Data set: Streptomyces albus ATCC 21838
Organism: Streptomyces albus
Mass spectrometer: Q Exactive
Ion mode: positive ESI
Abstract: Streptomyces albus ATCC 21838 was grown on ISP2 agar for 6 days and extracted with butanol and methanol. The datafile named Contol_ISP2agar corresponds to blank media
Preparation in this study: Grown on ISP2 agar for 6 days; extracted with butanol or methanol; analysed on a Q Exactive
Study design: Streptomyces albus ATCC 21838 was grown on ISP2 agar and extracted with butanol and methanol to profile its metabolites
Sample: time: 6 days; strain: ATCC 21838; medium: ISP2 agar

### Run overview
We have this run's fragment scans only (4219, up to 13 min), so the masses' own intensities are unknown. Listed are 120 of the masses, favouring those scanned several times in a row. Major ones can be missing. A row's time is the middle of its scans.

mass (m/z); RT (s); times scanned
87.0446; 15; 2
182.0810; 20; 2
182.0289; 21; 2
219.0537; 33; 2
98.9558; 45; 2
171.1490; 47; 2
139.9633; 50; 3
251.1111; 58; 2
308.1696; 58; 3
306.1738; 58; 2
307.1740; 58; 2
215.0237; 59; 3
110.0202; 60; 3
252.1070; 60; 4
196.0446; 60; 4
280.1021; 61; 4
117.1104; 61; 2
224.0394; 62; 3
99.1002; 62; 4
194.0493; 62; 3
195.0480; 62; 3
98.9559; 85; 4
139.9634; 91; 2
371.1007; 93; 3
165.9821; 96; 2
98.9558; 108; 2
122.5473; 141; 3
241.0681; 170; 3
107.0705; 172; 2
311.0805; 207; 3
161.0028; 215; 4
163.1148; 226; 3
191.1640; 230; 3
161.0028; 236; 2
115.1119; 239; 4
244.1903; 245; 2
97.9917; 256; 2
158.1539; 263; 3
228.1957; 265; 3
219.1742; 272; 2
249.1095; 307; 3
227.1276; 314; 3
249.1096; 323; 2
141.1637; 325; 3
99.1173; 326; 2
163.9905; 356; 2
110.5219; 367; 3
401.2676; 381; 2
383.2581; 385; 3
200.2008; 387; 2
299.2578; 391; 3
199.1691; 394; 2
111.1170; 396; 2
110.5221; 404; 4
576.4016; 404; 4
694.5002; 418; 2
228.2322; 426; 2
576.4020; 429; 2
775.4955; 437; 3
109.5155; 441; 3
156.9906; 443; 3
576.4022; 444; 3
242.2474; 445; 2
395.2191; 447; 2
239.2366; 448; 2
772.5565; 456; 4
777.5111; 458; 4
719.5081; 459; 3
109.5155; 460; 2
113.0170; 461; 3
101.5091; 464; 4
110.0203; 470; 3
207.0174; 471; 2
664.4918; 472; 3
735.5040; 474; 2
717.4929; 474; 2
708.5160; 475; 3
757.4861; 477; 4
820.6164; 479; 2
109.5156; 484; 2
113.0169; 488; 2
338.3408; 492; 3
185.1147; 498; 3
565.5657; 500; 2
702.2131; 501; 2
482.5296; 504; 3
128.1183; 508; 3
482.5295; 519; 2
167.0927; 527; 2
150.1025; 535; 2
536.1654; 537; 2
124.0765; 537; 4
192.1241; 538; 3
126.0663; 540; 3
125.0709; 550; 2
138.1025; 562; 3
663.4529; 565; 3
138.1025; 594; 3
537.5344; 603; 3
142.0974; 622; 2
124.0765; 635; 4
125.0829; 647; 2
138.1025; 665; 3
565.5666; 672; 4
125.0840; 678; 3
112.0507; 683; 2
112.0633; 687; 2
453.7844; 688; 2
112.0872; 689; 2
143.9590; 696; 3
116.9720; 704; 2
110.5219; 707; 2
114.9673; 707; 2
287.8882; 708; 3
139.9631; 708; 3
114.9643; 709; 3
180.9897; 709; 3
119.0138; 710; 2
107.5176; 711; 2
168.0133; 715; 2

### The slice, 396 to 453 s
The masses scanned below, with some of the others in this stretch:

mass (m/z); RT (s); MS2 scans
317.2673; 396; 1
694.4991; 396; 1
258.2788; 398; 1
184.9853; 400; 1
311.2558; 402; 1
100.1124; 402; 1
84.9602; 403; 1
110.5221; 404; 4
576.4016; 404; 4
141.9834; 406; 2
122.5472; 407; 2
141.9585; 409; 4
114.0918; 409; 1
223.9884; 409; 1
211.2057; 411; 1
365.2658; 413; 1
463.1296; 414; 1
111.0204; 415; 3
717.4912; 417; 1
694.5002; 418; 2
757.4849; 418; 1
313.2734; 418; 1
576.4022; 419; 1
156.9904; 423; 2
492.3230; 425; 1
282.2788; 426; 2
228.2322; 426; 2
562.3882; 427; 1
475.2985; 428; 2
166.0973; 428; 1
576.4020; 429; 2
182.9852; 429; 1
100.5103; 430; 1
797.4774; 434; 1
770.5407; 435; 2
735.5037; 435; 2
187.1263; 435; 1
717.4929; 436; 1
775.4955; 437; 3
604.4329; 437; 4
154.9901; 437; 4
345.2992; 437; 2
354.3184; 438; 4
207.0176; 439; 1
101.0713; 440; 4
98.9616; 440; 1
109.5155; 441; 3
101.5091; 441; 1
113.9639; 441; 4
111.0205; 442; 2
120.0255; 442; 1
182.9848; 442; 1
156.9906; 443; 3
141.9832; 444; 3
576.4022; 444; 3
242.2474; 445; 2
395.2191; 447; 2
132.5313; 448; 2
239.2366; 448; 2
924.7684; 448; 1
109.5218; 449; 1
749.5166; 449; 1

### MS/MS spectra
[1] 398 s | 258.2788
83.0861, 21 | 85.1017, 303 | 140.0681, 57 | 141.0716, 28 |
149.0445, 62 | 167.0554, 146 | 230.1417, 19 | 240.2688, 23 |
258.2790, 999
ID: Best ion formula, uncertain: C16H36NO+.
Annotated peaks:
83.0861 C6H11+
85.1017 C6H13+ (C10H23NO lost)
240.2688 C16H34N+ (H2O lost)
258.2790 precursor

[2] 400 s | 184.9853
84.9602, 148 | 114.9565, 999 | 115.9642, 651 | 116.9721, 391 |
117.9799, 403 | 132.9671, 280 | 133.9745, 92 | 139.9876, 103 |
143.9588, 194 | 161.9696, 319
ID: Likely inorganic or metal-containing ion.

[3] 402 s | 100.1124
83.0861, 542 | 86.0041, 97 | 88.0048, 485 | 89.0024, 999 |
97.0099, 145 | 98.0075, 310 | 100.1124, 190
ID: Best ion formula, uncertain: C6H14N+.

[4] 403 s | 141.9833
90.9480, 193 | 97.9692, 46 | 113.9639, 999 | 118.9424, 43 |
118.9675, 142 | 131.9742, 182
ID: Likely inorganic or metal-containing ion.

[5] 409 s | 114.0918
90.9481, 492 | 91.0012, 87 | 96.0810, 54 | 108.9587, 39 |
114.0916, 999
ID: Likely formula C6H11NO ([M+H]+, ion C6H12NO+).

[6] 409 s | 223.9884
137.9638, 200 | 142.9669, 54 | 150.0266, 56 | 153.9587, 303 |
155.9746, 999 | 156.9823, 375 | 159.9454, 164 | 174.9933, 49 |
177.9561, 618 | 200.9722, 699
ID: Likely inorganic or metal-containing ion.

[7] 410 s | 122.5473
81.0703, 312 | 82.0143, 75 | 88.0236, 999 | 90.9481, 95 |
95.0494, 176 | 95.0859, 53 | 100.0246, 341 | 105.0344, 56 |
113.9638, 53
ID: Unknown.

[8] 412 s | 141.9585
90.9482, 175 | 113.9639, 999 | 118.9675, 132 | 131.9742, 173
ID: Likely inorganic or metal-containing ion.

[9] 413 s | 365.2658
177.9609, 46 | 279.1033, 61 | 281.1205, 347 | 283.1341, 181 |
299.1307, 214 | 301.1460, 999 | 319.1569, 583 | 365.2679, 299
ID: Ion formula C20H38NaO4+; adduct and structure open. This ion alone may not settle the call. Some main peaks are unassigned, so the spectrum may be mixed.

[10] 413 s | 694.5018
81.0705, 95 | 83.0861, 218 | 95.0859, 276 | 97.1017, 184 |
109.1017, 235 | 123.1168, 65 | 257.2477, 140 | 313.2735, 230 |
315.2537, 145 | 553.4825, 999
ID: Ion formula C36H73NO9P+; adduct and structure open.
Annotated peaks:
81.0705 C6H9+
83.0861 C6H11+
95.0859 C7H11+
97.1017 C7H13+
109.1017 C8H13+
123.1168 C9H15+
257.2477 C16H33O2+
313.2735 C19H37O3+
315.2537 C18H35O4+
553.4825 C34H65O5+ (C2H8NO4P lost)

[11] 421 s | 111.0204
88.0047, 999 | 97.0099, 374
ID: Best ion formula, uncertain: C2H8O3P+. This scan alone may not settle the call. Some main peaks are unassigned, so the spectrum may be mixed.

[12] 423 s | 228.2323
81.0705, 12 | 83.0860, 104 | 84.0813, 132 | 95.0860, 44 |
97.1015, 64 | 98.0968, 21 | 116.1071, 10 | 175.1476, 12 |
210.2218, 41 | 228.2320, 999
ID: Likely formula C14H29NO ([M+H]+, ion C14H30NO+).
Chance of each structure for C14H29NO [M+H]+:
0.14 N-tetradecylidenehydroxylamine, CCCCCCCCCCCCCC=NO
0.86 none of these
Annotated peaks:
81.0705 C6H9+
83.0860 C6H11+ (C8H19NO lost)
84.0813 C5H10N+ (C9H20O lost)
95.0860 C7H11+
97.1015 C7H13+ (C7H17NO lost)
98.0968 C6H12N+ (C8H18O lost)
116.1071 C6H14NO+ (C8H16 lost)
210.2218 C14H28N+ (H2O lost)
228.2320 precursor

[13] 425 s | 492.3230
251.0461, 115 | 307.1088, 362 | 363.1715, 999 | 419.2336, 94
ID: Tentatively bis(2,4-ditert-butylphenyl) hydrogen phosphate, CC(C)(C)c1ccc(OP(=O)(O)Oc2ccc(C(C)(C)C)cc2C(C)(C)C)c(C(C)(C)C)c1 (C28H43O4P, [M+NH4]+).
Chance of each structure for C28H43O4P [M+NH4]+:
0.62 bis(2,4-ditert-butylphenyl) hydrogen phosphate, CC(C)(C)c1ccc(OP(=O)(O)Oc2ccc(C(C)(C)C)cc2C(C)(C)C)c(C(C)(C)C)c1
0.04 bis(2,6-ditert-butylphenyl) hydrogen phosphate, CC(C)(C)c1cccc(C(C)(C)C)c1OP(=O)(O)Oc1c(C(C)(C)C)cccc1C(C)(C)C
0.03 bis(3,5-ditert-butylphenyl) hydrogen phosphate, CC(C)(C)c1cc(OP(=O)(O)Oc2cc(C(C)(C)C)cc(C(C)(C)C)c2)cc(C(C)(C)C)c1
0.31 none of these
Annotated peaks:
251.0461 C12H12O4P+
307.1088 C16H20O4P+ (C12H27N lost)
363.1715 C20H28O4P+ (C8H19N lost)
419.2336 C24H36O4P+ (C4H11N lost)

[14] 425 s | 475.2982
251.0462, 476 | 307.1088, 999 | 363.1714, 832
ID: Tentatively bis(2,4-ditert-butylphenyl) hydrogen phosphate, CC(C)(C)c1ccc(OP(=O)(O)Oc2ccc(C(C)(C)C)cc2C(C)(C)C)c(C(C)(C)C)c1 (C28H43O4P, [M+H]+). Likely class: Organic phosphoric acids and derivatives.
Chance of each structure for C28H43O4P [M+H]+:
0.59 bis(2,4-ditert-butylphenyl) hydrogen phosphate, CC(C)(C)c1ccc(OP(=O)(O)Oc2ccc(C(C)(C)C)cc2C(C)(C)C)c(C(C)(C)C)c1
0.41 none of these
Annotated peaks:
251.0462 C12H12O4P+
307.1088 C16H20O4P+ (C12H24 lost)
363.1714 C20H28O4P+ (C8H16 lost)

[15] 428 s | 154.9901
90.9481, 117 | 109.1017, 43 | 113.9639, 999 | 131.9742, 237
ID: Likely inorganic or metal-containing ion.

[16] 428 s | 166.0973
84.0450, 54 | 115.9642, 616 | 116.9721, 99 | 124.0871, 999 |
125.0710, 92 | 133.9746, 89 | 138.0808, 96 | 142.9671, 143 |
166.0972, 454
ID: Likely formula C8H11N3O ([M+H]+, ion C8H12N3O+).
Chance of each structure for C8H11N3O [M+H]+:
0.08 N-(2,5-dimethylpyrimidin-4-yl)acetamide, CC(=O)Nc1nc(C)ncc1C (in silico)
0.04 N-(4,6-dimethylpyrimidin-2-yl)acetamide, CC(=O)Nc1nc(C)cc(C)n1
0.88 none of these
Annotated peaks:
84.0450 C4H6NO+ (C4H6N2 lost)
124.0871 C6H10N3+ (C2H2O lost)
125.0710 C6H9N2O+ (C2H3N lost)
166.0972 precursor

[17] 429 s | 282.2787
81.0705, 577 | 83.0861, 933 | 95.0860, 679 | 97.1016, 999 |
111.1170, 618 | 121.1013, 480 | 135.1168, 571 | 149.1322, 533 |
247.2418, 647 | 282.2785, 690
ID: Tentatively the lipid FA 18:1 amide (C18H35NO, [M+H]+).
Annotated peaks:
81.0705 C6H9+
83.0861 C6H11+ (C12H25NO lost)
95.0860 C7H11+ (C11H25NO lost)
97.1016 C7H13+ (C11H23NO lost)
111.1170 C8H15+ (C10H21NO lost)
121.1013 C9H13+
135.1168 C10H15+
149.1322 C11H17+
247.2418 C18H31+ (H2O + NH3 lost)
282.2785 precursor

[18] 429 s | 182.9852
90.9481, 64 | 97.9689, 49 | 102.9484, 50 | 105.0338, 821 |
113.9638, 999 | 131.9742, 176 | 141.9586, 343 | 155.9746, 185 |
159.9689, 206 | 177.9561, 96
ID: Likely inorganic or metal-containing ion.

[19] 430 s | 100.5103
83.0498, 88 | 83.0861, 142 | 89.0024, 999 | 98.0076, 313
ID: No confident match or formula.

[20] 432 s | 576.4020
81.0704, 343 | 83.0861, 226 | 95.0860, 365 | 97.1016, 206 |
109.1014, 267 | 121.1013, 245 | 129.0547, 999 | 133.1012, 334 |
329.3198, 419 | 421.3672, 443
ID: Candidate ion formulas, none certain: C30H59NO7P+, score 0.72; C37H54NO4+, score 0.09. Top candidate: [M+H]+ of C30H58NO7P. Assuming C30H59NO7P+: assigned ions: 421.3672 C27H49O3+, 329.3198 C24H41+, 133.1012 C10H13+, 129.0547 C6H9O3+, 121.1013 C9H13+, 109.1014 C8H13+, 97.1016 C7H13+, 95.0860 C7H11+, 83.0861 C6H11+, 81.0704 C6H9+.

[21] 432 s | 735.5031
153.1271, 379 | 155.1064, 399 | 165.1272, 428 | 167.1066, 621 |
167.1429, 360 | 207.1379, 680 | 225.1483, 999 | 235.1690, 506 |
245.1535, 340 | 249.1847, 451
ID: Likely formula C42H70O10 ([M+H]+, ion C42H71O10+).
Chance of each structure:
0.23 17-Epi-deoxy(O-8)-salinomycin, CCC(C(=O)O)C1CCC(C)C(C(C)C(O)C(C)C(=O)C(CC)C2OC3(C=CCC4(CCC(C)(C5CCC(O)(CC)C(C)O5)O4)O3)C(C)CC2C)O1 as [M+H]+
0.10 CCC(C(=O)O)C1CCC(C)C(C(C)C(O)C(C)C(=O)C(CC)C2OC3(CCC(O)C4(CCC(C)(C5CCC(O)(CC)C(C)O5)O4)O3)C(C)CC2C)O1 as [M+H-H2O]+
0.05 CCC1CCC(C2(C)CCC3(O2)OC2(CCC3=O)OC(C(CC)C(=O)C(C)C(O)C(C)C3OC(C(CC)C(=O)O)CCC3C)C(C)CC2C)OC1C as [M+H]+
0.04 CCC(C(=O)O)C1CCC(C)C(C(C)CC(C)C(=O)C(CC)C2OC3(OC4(C=CC3O)CCC(C)(C3CCC(O)(CC)C(C)O3)O4)C(C)CC2C)O1 as [M+H]+
0.03 CCC(CC(C)C(O)C(C)C1OC(C(CC)C(=O)O)CCC1C)C1OC2(C=CC(=O)C3(CCC(C)(C4CCC(O)(CC)C(C)O4)O3)O2)C(C)CC1C as [M+H]+
0.55 none of these
Annotated peaks:
153.1271 C10H17O+
155.1064 C9H15O2+
165.1272 C11H17O+
167.1066 C10H15O2+
167.1429 C11H19O+
207.1379 C13H19O2+
225.1483 C13H21O3+
235.1690 C15H23O2+
245.1535 C16H21O2+
249.1847 C16H25O2+

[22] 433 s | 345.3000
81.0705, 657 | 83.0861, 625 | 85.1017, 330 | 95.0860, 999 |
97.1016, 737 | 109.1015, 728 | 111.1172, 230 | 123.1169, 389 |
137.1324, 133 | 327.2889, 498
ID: Likely formula C20H40O4 ([M+H]+, ion C20H41O4+).
Annotated peaks:
81.0705 C6H9+
83.0861 C6H11+
85.1017 C6H13+
95.0860 C7H11+
97.1016 C7H13+
109.1015 C8H13+
111.1172 C8H15+
123.1169 C9H15+
137.1324 C10H17+
327.2889 C20H39O3+ (H2O lost)

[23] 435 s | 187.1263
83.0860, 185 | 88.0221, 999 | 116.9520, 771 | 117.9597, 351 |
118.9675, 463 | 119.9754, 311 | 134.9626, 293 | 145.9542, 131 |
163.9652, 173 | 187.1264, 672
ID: Best ion formula, uncertain: C9H19N2S+. Some main peaks are unassigned, so the spectrum may be mixed.

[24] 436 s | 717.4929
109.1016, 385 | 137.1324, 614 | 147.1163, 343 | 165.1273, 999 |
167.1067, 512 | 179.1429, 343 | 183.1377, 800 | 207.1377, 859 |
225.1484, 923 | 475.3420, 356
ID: Tentatively 17-Epi-deoxy(O-8)-salinomycin, CCC(C(=O)O)C1CCC(C)C(C(C)C(O)C(C)C(=O)C(CC)C2OC3(C=CCC4(CCC(C)(C5CCC(O)(CC)C(C)O5)O4)O3)C(C)CC2C)O1 or a related isomer (C42H70O10, [M+H-H2O]+).
Chance of each structure:
0.35 17-Epi-deoxy(O-8)-salinomycin, CCC(C(=O)O)C1CCC(C)C(C(C)C(O)C(C)C(=O)C(CC)C2OC3(C=CCC4(CCC(C)(C5CCC(O)(CC)C(C)O5)O4)O3)C(C)CC2C)O1 as [M+H-H2O]+
0.12 CCC(C(=O)O)C1CCC(C)C(C(C)C(O)C(C)C(=O)C(CC)C2OC3(CCC(O)C4(CCC(C)(C5CCC(O)(CC)C(C)O5)O4)O3)C(C)CC2C)O1 as [M+H-2H2O]+
0.05 CCC(CC(C)C(O)C(C)C1OC(C(CC)C(=O)O)CCC1C)C1OC2(C=CC(=O)C3(CCC(C)(C4CCC(O)(CC)C(C)O4)O3)O2)C(C)CC1C as [M+H-H2O]+
0.04 CCC1CCC(C2(C)CCC3(O2)OC2(CCC3=O)OC(C(CC)C(=O)C(C)C(O)C(C)C3OC(C(CC)C(=O)O)CCC3C)C(C)CC2C)OC1C as [M+H-H2O]+
0.44 none of these
Annotated peaks:
109.1016 C8H13+
137.1324 C10H17+
147.1163 C11H15+
165.1273 C11H17O+
167.1067 C10H15O2+
179.1429 C12H19O+
183.1377 C11H19O2+
207.1377 C13H19O2+
225.1484 C13H21O3+
475.3420 C29H47O5+

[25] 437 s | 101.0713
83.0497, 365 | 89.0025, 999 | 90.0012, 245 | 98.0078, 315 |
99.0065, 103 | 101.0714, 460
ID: Best ion formula, uncertain: C4H9N2O+. The call may need more than this one scan. Some main peaks are unassigned, so the spectrum may be mixed.

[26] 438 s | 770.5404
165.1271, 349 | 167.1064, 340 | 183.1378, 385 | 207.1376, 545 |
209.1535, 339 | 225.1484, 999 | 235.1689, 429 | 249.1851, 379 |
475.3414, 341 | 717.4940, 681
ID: Tentatively CCC(C(=O)O)C1CCC(C)C(C(C)C(O)C(C)C(=O)C(CC)C2OC3(CCC(O)C4(CCC(C)(C5CCC(O)(CC)C(C)O5)O4)O3)C(C)CC2C)O1 or a related isomer (C42H72O11, [M+NH4]+).
Chance of each structure for C42H72O11 [M+NH4]+:
0.41 CCC(C(=O)O)C1CCC(C)C(C(C)C(O)C(C)C(=O)C(CC)C2OC3(CCC(O)C4(CCC(C)(C5CCC(O)(CC)C(C)O5)O4)O3)C(C)CC2C)O1
0.07 CCCCCC(OC(C)O)C1(C)CCC2(O1)OC1(CCC2=O)OC(C(CC)C(=O)C(C)C(O)C(C)C2OC(C(CC)C(=O)O)CCC2C)C(C)CC1C
0.03 CCC(C(=O)O)C1CCCC(C(C)C(O)C(C)C(=O)C(CC)C2OC3(CCC(OC)C4(CCC(C)(C5CCC(O)(CC)C(C)O5)O4)O3)C(C)CC2C)O1
0.49 none of these
Annotated peaks:
165.1271 C11H17O+
167.1064 C10H15O2+
183.1378 C11H19O2+
207.1376 C13H19O2+
209.1535 C13H21O2+
225.1484 C13H21O3+
235.1689 C15H23O2+
249.1851 C16H25O2+
475.3414 C29H47O5+
717.4940 C42H69O9+ (2 H2O + NH3 lost)

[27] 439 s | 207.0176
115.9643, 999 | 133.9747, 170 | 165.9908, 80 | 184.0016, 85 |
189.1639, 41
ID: Likely inorganic or metal-containing ion.

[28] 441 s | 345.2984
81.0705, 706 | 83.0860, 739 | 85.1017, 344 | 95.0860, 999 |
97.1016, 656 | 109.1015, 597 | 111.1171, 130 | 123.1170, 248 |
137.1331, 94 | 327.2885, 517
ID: Likely formula C20H40O4 ([M+H]+, ion C20H41O4+). Likely class: Glycerolipids.
Annotated peaks:
81.0705 C6H9+
83.0860 C6H11+
85.1017 C6H13+
95.0860 C7H11+
97.1016 C7H13+
109.1015 C8H13+
111.1171 C8H15+
123.1170 C9H15+
137.1331 C10H17+
327.2885 C20H39O3+ (H2O lost)

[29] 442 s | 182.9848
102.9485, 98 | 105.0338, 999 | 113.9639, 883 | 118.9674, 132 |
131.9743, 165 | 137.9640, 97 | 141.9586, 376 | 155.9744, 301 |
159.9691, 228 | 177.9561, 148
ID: Likely inorganic or metal-containing ion.

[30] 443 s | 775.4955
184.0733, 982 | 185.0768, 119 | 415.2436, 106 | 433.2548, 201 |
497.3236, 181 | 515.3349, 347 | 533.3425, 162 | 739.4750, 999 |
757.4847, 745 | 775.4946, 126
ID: Elutes with scan 26, and the two masses fit one molecule, C42H72O11, as [M+NH4]+ there and [M+Na]+ here. Going by this scan only: Losses from the precursor: H2O to 757.4847, 2 H2O to 739.4750.

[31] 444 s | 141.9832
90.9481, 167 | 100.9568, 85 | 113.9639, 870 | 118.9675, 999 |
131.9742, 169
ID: Likely inorganic or metal-containing ion.

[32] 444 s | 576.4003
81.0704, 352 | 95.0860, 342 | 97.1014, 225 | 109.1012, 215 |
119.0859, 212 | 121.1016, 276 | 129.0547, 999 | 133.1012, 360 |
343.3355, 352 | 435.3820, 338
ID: Candidate ion formulas, none certain: C32H54N3O6+, score 0.39; C30H59NO7P+, score 0.20. Losses from the precursor: C2H8NO4P to 435.3820. By mass alone: 133.1012 C10H13+, 121.1016 C9H13+, 119.0859 C9H11+, 109.1012 C8H13+, 97.1014 C7H13+, 95.0860 C7H11+, 81.0704 C6H9+.

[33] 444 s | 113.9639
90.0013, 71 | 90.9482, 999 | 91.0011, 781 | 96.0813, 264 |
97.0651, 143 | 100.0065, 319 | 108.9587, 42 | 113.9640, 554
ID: Unknown.

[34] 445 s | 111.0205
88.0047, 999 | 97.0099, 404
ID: Best ion formula, uncertain: C2H8O3P+. This scan alone may not settle the call. Some main peaks are unassigned, so the spectrum may be mixed.

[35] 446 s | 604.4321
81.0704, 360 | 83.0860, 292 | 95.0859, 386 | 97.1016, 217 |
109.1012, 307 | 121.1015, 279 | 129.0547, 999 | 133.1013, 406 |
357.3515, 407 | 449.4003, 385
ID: Best ion formula, uncertain: C32H63NO7P+. Likely class: Glycerophospholipids.
Annotated peaks:
81.0704 C6H9+
83.0860 C6H11+
95.0859 C7H11+
97.1016 C7H13+
109.1012 C8H13+
121.1015 C9H13+
129.0547 C6H9O3+
133.1013 C10H13+
357.3515 C26H45+
449.4003 C29H53O3+ (C3H10NO4P lost)

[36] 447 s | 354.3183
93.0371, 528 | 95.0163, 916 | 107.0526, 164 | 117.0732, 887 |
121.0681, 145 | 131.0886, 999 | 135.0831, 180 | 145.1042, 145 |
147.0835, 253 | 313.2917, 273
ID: Unassigned.

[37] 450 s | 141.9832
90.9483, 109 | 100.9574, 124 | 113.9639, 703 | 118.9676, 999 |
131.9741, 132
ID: Likely inorganic or metal-containing ion.

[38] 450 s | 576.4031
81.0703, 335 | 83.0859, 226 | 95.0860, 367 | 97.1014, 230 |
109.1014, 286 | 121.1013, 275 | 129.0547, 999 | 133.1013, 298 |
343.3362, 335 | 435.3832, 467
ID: Candidate ion formulas, none certain: C30H59NO7P+, score 0.73; C37H54NO4+, score 0.23. Top candidate: [M+H]+ of C30H58NO7P. Assuming C30H59NO7P+: assigned product ions: 435.3832 C28H51O3+, 343.3362 C25H43+, 133.1013 C10H13+, 129.0547 C6H9O3+, 121.1013 C9H13+, 109.1014 C8H13+, 97.1014 C7H13+, 95.0860 C7H11+, 83.0859 C6H11+, 81.0703 C6H9+. Losses from the precursor: C2H8NO4P to 435.3832.

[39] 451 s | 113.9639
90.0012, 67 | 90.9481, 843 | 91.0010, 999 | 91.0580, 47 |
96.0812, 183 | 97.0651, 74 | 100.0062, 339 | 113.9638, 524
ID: Unknown.

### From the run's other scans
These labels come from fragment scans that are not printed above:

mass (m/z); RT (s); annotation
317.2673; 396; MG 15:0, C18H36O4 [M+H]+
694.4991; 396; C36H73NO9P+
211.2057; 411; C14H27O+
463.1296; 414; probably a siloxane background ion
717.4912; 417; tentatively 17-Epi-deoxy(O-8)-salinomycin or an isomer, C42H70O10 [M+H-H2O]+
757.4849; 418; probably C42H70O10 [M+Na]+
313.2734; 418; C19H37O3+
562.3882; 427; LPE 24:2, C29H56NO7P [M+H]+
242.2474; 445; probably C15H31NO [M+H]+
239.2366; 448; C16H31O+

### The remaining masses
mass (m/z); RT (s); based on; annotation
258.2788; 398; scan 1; tentatively C16H36NO+
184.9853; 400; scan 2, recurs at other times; probably an inorganic or metal-containing ion (perhaps background, or a peak's tail)
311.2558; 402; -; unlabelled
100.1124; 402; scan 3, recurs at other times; tentatively C6H14N+ (perhaps background, or a peak's tail)
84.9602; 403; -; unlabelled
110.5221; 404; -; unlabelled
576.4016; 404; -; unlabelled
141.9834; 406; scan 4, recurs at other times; probably an inorganic or metal-containing ion (perhaps background, or a peak's tail)
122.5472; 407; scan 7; unlabelled
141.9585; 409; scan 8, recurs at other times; probably an inorganic or metal-containing ion (perhaps background, or a peak's tail)
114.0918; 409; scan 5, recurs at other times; probably C6H11NO [M+H]+ (perhaps background, or a peak's tail)
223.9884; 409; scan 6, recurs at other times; probably an inorganic or metal-containing ion (perhaps background, or a peak's tail)
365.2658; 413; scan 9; probably C20H38NaO4+ (the spectrum may be mixed)
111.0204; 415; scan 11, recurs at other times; tentatively C2H8O3P+ (the spectrum may be mixed) (perhaps background, or a peak's tail)
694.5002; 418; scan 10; C36H73NO9P+
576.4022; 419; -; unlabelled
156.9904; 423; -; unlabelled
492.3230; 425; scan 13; tentatively bis(2,4-ditert-butylphenyl) hydrogen phosphate, C28H43O4P [M+NH4]+, usually a lab contaminant
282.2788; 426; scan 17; tentatively FA 18:1 amide, C18H35NO [M+H]+, usually a lab contaminant
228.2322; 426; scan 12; probably C14H29NO [M+H]+
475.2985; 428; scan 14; tentatively bis(2,4-ditert-butylphenyl) hydrogen phosphate, C28H43O4P [M+H]+, usually a lab contaminant
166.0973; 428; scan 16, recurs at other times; probably C8H11N3O [M+H]+ (perhaps background, or a peak's tail)
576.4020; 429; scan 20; unlabelled
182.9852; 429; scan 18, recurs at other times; probably an inorganic or metal-containing ion (perhaps background, or a peak's tail)
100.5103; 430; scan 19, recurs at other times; unlabelled (perhaps background, or a peak's tail)
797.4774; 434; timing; probably [M+2Na-H]+ of the molecule that gives 770.5407 (C42H72O11)
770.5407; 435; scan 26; tentatively CCC(C(=O)O)C1CCC(C)C(C(C)C(O)C(C)C(=O)C(CC)C2OC3(CCC(O)C4(CCC(C)(C5CCC(O)(CC)C(C)O5)O4)O3)C(C)CC2C)O1 or an isomer, C42H72O11 [M+NH4]+
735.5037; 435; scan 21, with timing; probably [M+H-H2O]+ of the molecule that gives 770.5407 (C42H72O11)
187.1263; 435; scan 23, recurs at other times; tentatively C9H19N2S+ (the spectrum may be mixed) (perhaps background, or a peak's tail)
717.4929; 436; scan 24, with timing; tentatively 17-Epi-deoxy(O-8)-salinomycin or an isomer, C42H70O10 [M+H-H2O]+, though it may just be [M+H-2H2O]+ of the molecule that gives 770.5407 (C42H72O11)
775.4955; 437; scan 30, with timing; probably [M+Na]+ of the molecule that gives 770.5407 (C42H72O11)
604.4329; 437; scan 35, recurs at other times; tentatively C32H63NO7P+ (perhaps background, or a peak's tail)
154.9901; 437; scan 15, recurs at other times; probably an inorganic or metal-containing ion (perhaps background, or a peak's tail)
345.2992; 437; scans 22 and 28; probably C20H40O4 [M+H]+
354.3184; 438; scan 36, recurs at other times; unlabelled (perhaps background, or a peak's tail)
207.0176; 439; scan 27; probably an inorganic or metal-containing ion
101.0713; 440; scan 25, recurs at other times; tentatively C4H9N2O+ (the spectrum may be mixed) (perhaps background, or a peak's tail)
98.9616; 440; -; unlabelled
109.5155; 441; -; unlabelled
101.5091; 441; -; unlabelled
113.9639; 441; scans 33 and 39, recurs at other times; unlabelled (perhaps background, or a peak's tail)
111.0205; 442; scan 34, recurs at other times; tentatively C2H8O3P+ (the spectrum may be mixed) (perhaps background, or a peak's tail)
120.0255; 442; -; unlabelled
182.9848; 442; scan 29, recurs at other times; probably an inorganic or metal-containing ion (perhaps background, or a peak's tail)
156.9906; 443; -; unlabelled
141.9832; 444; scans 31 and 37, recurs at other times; probably an inorganic or metal-containing ion (perhaps background, or a peak's tail)
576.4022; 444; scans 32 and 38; unlabelled
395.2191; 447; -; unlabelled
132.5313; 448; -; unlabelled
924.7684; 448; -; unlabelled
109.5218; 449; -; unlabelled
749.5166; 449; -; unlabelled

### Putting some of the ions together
- At 435 s, 4 masses probably come from one molecule, tentatively CCC(C(=O)O)C1CCC(C)C(C(C)C(O)C(C)C(=O)C(CC)C2OC3(CCC(O)C4(CCC(C)(C5CCC(O)(CC)C(C)O5)O4)O3)C(C)CC2C)O1 or an isomer (C42H72O11): 770.5407 [M+NH4]+, 775.4955 [M+Na]+, 735.5037 [M+H-H2O]+ and 797.4774 [M+2Na-H]+.